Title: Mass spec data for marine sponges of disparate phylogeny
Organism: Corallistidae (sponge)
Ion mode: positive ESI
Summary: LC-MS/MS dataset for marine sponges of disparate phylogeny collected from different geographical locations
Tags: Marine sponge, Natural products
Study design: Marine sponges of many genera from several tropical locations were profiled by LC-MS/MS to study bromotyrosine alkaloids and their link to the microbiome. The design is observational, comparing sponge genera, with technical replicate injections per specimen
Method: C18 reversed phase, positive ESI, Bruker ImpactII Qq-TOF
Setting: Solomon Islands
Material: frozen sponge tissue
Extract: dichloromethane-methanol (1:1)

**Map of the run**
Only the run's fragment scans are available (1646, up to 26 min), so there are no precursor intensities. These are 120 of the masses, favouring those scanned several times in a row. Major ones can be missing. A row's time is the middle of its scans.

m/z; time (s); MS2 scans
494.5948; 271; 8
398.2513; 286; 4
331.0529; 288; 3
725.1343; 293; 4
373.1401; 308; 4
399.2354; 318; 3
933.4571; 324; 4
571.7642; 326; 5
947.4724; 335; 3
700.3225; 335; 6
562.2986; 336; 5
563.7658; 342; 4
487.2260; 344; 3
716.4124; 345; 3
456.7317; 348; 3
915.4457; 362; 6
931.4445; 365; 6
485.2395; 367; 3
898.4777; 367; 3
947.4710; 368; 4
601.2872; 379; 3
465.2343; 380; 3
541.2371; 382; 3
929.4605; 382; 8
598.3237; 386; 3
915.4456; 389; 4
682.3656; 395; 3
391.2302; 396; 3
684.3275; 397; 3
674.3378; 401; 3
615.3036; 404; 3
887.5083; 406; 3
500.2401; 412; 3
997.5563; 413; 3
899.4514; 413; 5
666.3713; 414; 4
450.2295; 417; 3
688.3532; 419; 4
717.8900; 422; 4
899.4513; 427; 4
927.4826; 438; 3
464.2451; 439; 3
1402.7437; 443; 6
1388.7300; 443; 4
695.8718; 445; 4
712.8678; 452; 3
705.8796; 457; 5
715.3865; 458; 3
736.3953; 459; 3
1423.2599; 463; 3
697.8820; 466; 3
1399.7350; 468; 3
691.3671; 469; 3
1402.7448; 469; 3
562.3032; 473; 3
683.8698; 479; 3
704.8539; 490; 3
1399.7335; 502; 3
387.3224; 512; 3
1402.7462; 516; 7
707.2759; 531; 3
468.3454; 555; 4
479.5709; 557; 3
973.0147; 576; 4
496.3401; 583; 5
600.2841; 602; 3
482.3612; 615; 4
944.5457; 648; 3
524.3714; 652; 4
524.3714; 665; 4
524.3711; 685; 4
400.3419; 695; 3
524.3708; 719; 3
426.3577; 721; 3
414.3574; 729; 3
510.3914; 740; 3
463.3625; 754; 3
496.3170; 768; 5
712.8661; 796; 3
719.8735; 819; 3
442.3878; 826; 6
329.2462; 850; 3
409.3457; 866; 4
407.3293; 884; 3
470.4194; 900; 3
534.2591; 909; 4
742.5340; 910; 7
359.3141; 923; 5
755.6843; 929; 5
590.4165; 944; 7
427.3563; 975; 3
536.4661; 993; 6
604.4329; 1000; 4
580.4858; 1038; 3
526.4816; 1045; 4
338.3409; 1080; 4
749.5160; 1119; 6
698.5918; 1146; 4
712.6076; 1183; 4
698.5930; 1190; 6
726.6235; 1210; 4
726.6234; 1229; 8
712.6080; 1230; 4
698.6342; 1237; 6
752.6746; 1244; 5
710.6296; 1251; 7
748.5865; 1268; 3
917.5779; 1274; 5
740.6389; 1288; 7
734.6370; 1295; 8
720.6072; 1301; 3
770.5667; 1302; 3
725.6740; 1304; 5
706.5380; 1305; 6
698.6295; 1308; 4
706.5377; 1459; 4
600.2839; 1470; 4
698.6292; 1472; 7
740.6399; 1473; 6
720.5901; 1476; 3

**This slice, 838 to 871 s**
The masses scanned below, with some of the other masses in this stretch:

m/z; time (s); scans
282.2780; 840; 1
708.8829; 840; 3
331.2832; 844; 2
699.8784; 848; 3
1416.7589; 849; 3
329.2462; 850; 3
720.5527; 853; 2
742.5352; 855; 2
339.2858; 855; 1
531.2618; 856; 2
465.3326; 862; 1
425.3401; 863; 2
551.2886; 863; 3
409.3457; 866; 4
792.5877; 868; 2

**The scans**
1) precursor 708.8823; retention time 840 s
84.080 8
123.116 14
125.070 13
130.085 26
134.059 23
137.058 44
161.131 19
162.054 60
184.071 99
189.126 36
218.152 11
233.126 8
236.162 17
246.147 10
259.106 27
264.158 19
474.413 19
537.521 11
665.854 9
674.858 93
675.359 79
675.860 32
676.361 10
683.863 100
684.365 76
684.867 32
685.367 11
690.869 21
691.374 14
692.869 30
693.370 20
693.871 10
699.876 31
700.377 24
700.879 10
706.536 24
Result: Mass differences fit H2O to 690.869. By mass alone: 84.080 C5H10N+.

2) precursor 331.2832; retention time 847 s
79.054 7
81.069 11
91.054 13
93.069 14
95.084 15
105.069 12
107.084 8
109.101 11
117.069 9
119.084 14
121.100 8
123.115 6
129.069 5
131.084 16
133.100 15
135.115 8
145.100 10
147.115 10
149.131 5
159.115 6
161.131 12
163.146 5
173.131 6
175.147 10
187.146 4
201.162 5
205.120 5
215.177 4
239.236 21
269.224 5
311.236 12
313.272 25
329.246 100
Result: The ion is C19H39O4+. Likely class: Glycerolipids.
Fragment ions:
- 313.272 = C19H37O3+ (H2O lost)
- 239.236 = C16H31O+ (C3H8O3 lost)
- 215.177 = C16H23+
- 175.147 = C13H19+
- 173.131 = C13H17+
- 163.146 = C12H19+
- 161.131 = C12H17+
- 159.115 = C12H15+
- 149.131 = C11H17+
- 147.115 = C11H15+
- 145.100 = C11H13+
- 135.115 = C10H15+
- 133.100 = C10H13+
- 131.084 = C10H11+
- 123.115 = C9H15+
- 121.100 = C9H13+
- 119.084 = C9H11+
- 117.069 = C9H9+
- 109.101 = C8H13+
- 107.084 = C8H11+
- 105.069 = C8H9+
- 95.084 = C7H11+
- 93.069 = C7H9+
- 91.054 = C7H7+
- 81.069 = C6H9+
- 79.054 = C6H7+

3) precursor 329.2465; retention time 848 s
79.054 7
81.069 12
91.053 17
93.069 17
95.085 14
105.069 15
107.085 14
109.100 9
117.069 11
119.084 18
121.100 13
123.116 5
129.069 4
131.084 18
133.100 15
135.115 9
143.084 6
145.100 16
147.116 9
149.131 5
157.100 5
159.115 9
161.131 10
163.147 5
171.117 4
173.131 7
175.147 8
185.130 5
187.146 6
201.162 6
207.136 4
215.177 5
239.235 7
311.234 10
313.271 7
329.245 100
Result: The ion is C22H33O2+.
Fragment ions:
- 329.245 = C22H33O2+ (precursor)
- 311.234 = C22H31O+ (H2O lost)
- 215.177 = C16H23+
- 207.136 = C13H19O2+
- 201.162 = C15H21+
- 187.146 = C14H19+
- 185.130 = C14H17+
- 175.147 = C13H19+
- 173.131 = C13H17+
- 171.117 = C13H15+
- 163.147 = C12H19+
- 161.131 = C12H17+
- 159.115 = C12H15+
- 157.100 = C12H13+
- 149.131 = C11H17+
- 147.116 = C11H15+
- 145.100 = C11H13+
- 143.084 = C11H11+
- 135.115 = C10H15+
- 133.100 = C10H13+
- 131.084 = C10H11+
- 129.069 = C10H9+
- 123.116 = C9H15+
- 121.100 = C9H13+
- 119.084 = C9H11+
- 117.069 = C9H9+
- 109.100 = C8H13+
- 107.085 = C8H11+
- 105.069 = C8H9+
- 95.085 = C7H11+
- 93.069 = C7H9+
- 91.053 = C7H7+
- 81.069 = C6H9+
- 79.054 = C6H7+

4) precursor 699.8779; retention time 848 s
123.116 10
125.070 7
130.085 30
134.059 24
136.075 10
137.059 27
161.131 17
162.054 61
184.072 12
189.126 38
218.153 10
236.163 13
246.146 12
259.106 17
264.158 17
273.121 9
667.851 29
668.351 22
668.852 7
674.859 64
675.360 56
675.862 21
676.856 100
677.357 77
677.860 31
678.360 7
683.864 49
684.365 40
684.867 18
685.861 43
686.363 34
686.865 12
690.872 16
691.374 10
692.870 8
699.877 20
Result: Mass differences fit CH4O to 667.851.

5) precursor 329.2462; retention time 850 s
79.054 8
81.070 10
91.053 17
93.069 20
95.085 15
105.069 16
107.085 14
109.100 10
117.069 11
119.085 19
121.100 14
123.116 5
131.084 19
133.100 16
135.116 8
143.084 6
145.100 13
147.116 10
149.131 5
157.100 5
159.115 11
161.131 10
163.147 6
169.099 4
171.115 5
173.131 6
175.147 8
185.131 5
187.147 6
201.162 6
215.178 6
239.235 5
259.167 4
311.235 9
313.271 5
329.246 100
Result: The ion is C22H33O2+. Likely class: Fatty Acyls.
Fragment ions:
- 329.246 = C22H33O2+ (precursor)
- 311.235 = C22H31O+ (H2O lost)
- 259.167 = C17H23O2+ (C5H10 lost)
- 215.178 = C16H23+
- 201.162 = C15H21+
- 187.147 = C14H19+
- 185.131 = C14H17+
- 175.147 = C13H19+
- 173.131 = C13H17+
- 171.115 = C13H15+
- 169.099 = C13H13+
- 163.147 = C12H19+
- 161.131 = C12H17+
- 159.115 = C12H15+
- 157.100 = C12H13+
- 149.131 = C11H17+
- 147.116 = C11H15+
- 145.100 = C11H13+
- 143.084 = C11H11+
- 135.116 = C10H15+
- 133.100 = C10H13+
- 131.084 = C10H11+
- 123.116 = C9H15+
- 121.100 = C9H13+
- 119.085 = C9H11+
- 117.069 = C9H9+
- 109.100 = C8H13+
- 107.085 = C8H11+
- 105.069 = C8H9+
- 95.085 = C7H11+
- 93.069 = C7H9+
- 91.053 = C7H7+
- 81.070 = C6H9+
- 79.054 = C6H7+

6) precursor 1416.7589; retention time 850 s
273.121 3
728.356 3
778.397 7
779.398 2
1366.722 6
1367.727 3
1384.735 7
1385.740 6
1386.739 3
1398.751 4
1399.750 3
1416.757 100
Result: The ion is C66H106N13O21+. Likely class: Peptidomimetics.
Fragment ions:
- 1416.757 = C66H106N13O21+ (precursor)
- 1398.751 = C66H104N13O20+ (H2O lost)
- 1386.739 = C65H104N13O20+ (CH2O lost)
- 1384.735 = C65H102N13O20+ (CH4O lost)
- 1366.722 = C65H100N13O19+

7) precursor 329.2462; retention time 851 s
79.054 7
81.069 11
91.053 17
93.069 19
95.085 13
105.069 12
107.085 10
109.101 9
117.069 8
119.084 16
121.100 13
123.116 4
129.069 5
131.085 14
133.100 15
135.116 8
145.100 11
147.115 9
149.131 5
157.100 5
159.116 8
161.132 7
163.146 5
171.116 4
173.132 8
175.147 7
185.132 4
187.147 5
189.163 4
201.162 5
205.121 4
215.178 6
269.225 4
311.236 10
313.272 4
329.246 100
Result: The ion is C22H33O2+. Likely class: Fatty Acyls.
Fragment ions:
- 329.246 = C22H33O2+ (precursor)
- 311.236 = C22H31O+ (H2O lost)
- 269.225 = C20H29+ (C2H4O2 lost)
- 215.178 = C16H23+
- 205.121 = C13H17O2+
- 201.162 = C15H21+
- 189.163 = C14H21+
- 187.147 = C14H19+
- 185.132 = C14H17+
- 175.147 = C13H19+
- 173.132 = C13H17+
- 171.116 = C13H15+
- 163.146 = C12H19+
- 161.132 = C12H17+
- 159.116 = C12H15+
- 157.100 = C12H13+
- 149.131 = C11H17+
- 147.115 = C11H15+
- 145.100 = C11H13+
- 135.116 = C10H15+
- 133.100 = C10H13+
- 131.085 = C10H11+
- 129.069 = C10H9+
- 123.116 = C9H15+
- 121.100 = C9H13+
- 119.084 = C9H11+
- 117.069 = C9H9+
- 109.101 = C8H13+
- 107.085 = C8H11+
- 105.069 = C8H9+
- 95.085 = C7H11+
- 93.069 = C7H9+
- 91.053 = C7H7+
- 81.069 = C6H9+
- 79.054 = C6H7+

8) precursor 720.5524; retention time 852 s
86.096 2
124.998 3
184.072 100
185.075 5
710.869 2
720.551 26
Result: PC 31:0, C39H78NO8P, [M+H]+; phosphatidylcholine by its class-specific fragments.
Fragment ions:
- 720.551 = C39H79NO8P+ (precursor)
- 184.072 = C5H15NO4P+

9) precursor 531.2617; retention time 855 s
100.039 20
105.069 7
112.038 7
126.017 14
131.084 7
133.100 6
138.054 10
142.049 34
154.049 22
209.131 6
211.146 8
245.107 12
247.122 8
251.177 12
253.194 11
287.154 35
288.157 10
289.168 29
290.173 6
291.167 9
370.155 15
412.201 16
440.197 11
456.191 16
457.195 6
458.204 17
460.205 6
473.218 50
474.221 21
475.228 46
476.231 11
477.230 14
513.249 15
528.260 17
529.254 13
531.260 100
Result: Mass differences fit H2O to 513.249, 3 H2O to 477.230, C3H9NO2 to 440.197. Candidate ion formulas, none certain: C35H35N2O3+ 0.10.

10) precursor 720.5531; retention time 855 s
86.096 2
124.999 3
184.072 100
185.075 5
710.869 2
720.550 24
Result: phosphatidylcholine; PC 31:0; C39H78NO8P; [M+H]+.
Fragment ions:
- 720.550 = C39H79NO8P+ (precursor)
- 184.072 = C5H15NO4P+

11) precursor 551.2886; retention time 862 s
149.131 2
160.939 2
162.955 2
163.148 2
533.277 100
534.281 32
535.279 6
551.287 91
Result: Mass differences fit H2O to 533.277. Candidate ion formulas, none certain: C29H44ClN2O6+ 0.08.

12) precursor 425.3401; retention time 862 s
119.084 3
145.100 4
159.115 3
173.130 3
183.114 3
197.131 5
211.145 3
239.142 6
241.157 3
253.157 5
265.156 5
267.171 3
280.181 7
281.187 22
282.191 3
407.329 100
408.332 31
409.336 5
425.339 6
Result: Ion formula probably C29H45O2+.
Fragment ions:
- 425.339 = C29H45O2+ (precursor)
- 407.329 = C29H43O+ (H2O lost)
- 281.187 = C20H25O+
- 253.157 = C18H21O+
- 239.142 = C17H19O+
- 197.131 = C15H17+
- 145.100 = C11H13+

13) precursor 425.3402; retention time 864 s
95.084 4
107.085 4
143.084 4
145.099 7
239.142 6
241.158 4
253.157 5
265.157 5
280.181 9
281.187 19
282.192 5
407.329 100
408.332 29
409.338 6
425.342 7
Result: Ion formula probably C29H45O2+.
Fragment ions:
- 425.342 = C29H45O2+ (precursor)
- 407.329 = C29H43O+ (H2O lost)
- 281.187 = C20H25O+
- 253.157 = C18H21O+
- 239.142 = C17H19O+
- 145.099 = C11H13+

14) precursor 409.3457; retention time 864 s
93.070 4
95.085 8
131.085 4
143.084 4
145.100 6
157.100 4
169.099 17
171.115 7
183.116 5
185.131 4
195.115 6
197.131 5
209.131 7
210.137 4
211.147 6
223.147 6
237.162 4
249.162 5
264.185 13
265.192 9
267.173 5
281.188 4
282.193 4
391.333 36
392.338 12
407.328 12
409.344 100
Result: The ion is C29H45O+. Likely class: Steroids and steroid derivatives.
Fragment ions:
- 409.344 = C29H45O+ (precursor)
- 391.333 = C29H43+ (H2O lost)
- 281.188 = C20H25O+
- 267.173 = C19H23O+
- 265.192 = C20H25+
- 237.162 = C18H21+
- 223.147 = C17H19+
- 211.147 = C16H19+
- 209.131 = C16H17+
- 197.131 = C15H17+
- 195.115 = C15H15+
- 185.131 = C14H17+
- 183.116 = C14H15+
- 171.115 = C13H15+
- 169.099 = C13H13+
- 157.100 = C12H13+
- 145.100 = C11H13+
- 143.084 = C11H11+
- 131.085 = C10H11+
- 95.085 = C7H11+
- 93.070 = C7H9+

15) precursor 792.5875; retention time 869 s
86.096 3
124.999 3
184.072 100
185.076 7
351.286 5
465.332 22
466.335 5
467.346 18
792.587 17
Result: ether phosphatidylcholine; PC O-38:6; C46H82NO7P; [M+H]+. Only the total of carbons and double bonds is known.
Fragment ions:
- 792.587 = C46H83NO7P+ (precursor)
- 465.332 = C24H50O6P+
- 351.286 = C22H39O3+
- 184.072 = C5H15NO4P+

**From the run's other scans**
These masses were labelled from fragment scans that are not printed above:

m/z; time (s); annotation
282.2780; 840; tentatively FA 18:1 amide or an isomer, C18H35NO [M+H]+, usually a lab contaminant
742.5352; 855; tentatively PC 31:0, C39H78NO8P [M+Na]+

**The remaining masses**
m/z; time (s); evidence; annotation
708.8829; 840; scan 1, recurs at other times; unknown (perhaps background, or a peak's tail)
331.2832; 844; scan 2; C19H39O4+
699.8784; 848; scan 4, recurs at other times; unknown (perhaps background, or a peak's tail)
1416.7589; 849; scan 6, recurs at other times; C66H106N13O21+ (perhaps background, or a peak's tail)
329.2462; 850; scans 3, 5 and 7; C22H33O2+
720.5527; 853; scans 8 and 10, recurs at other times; PC 31:0, C39H78NO8P [M+H]+ (perhaps background, or a peak's tail)
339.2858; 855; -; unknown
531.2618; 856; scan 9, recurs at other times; unknown (perhaps background, or a peak's tail)
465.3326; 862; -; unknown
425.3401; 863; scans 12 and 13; tentatively C29H45O2+
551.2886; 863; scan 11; unknown
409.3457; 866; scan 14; C29H45O+
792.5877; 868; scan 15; PC O-38:6, C46H82NO7P [M+H]+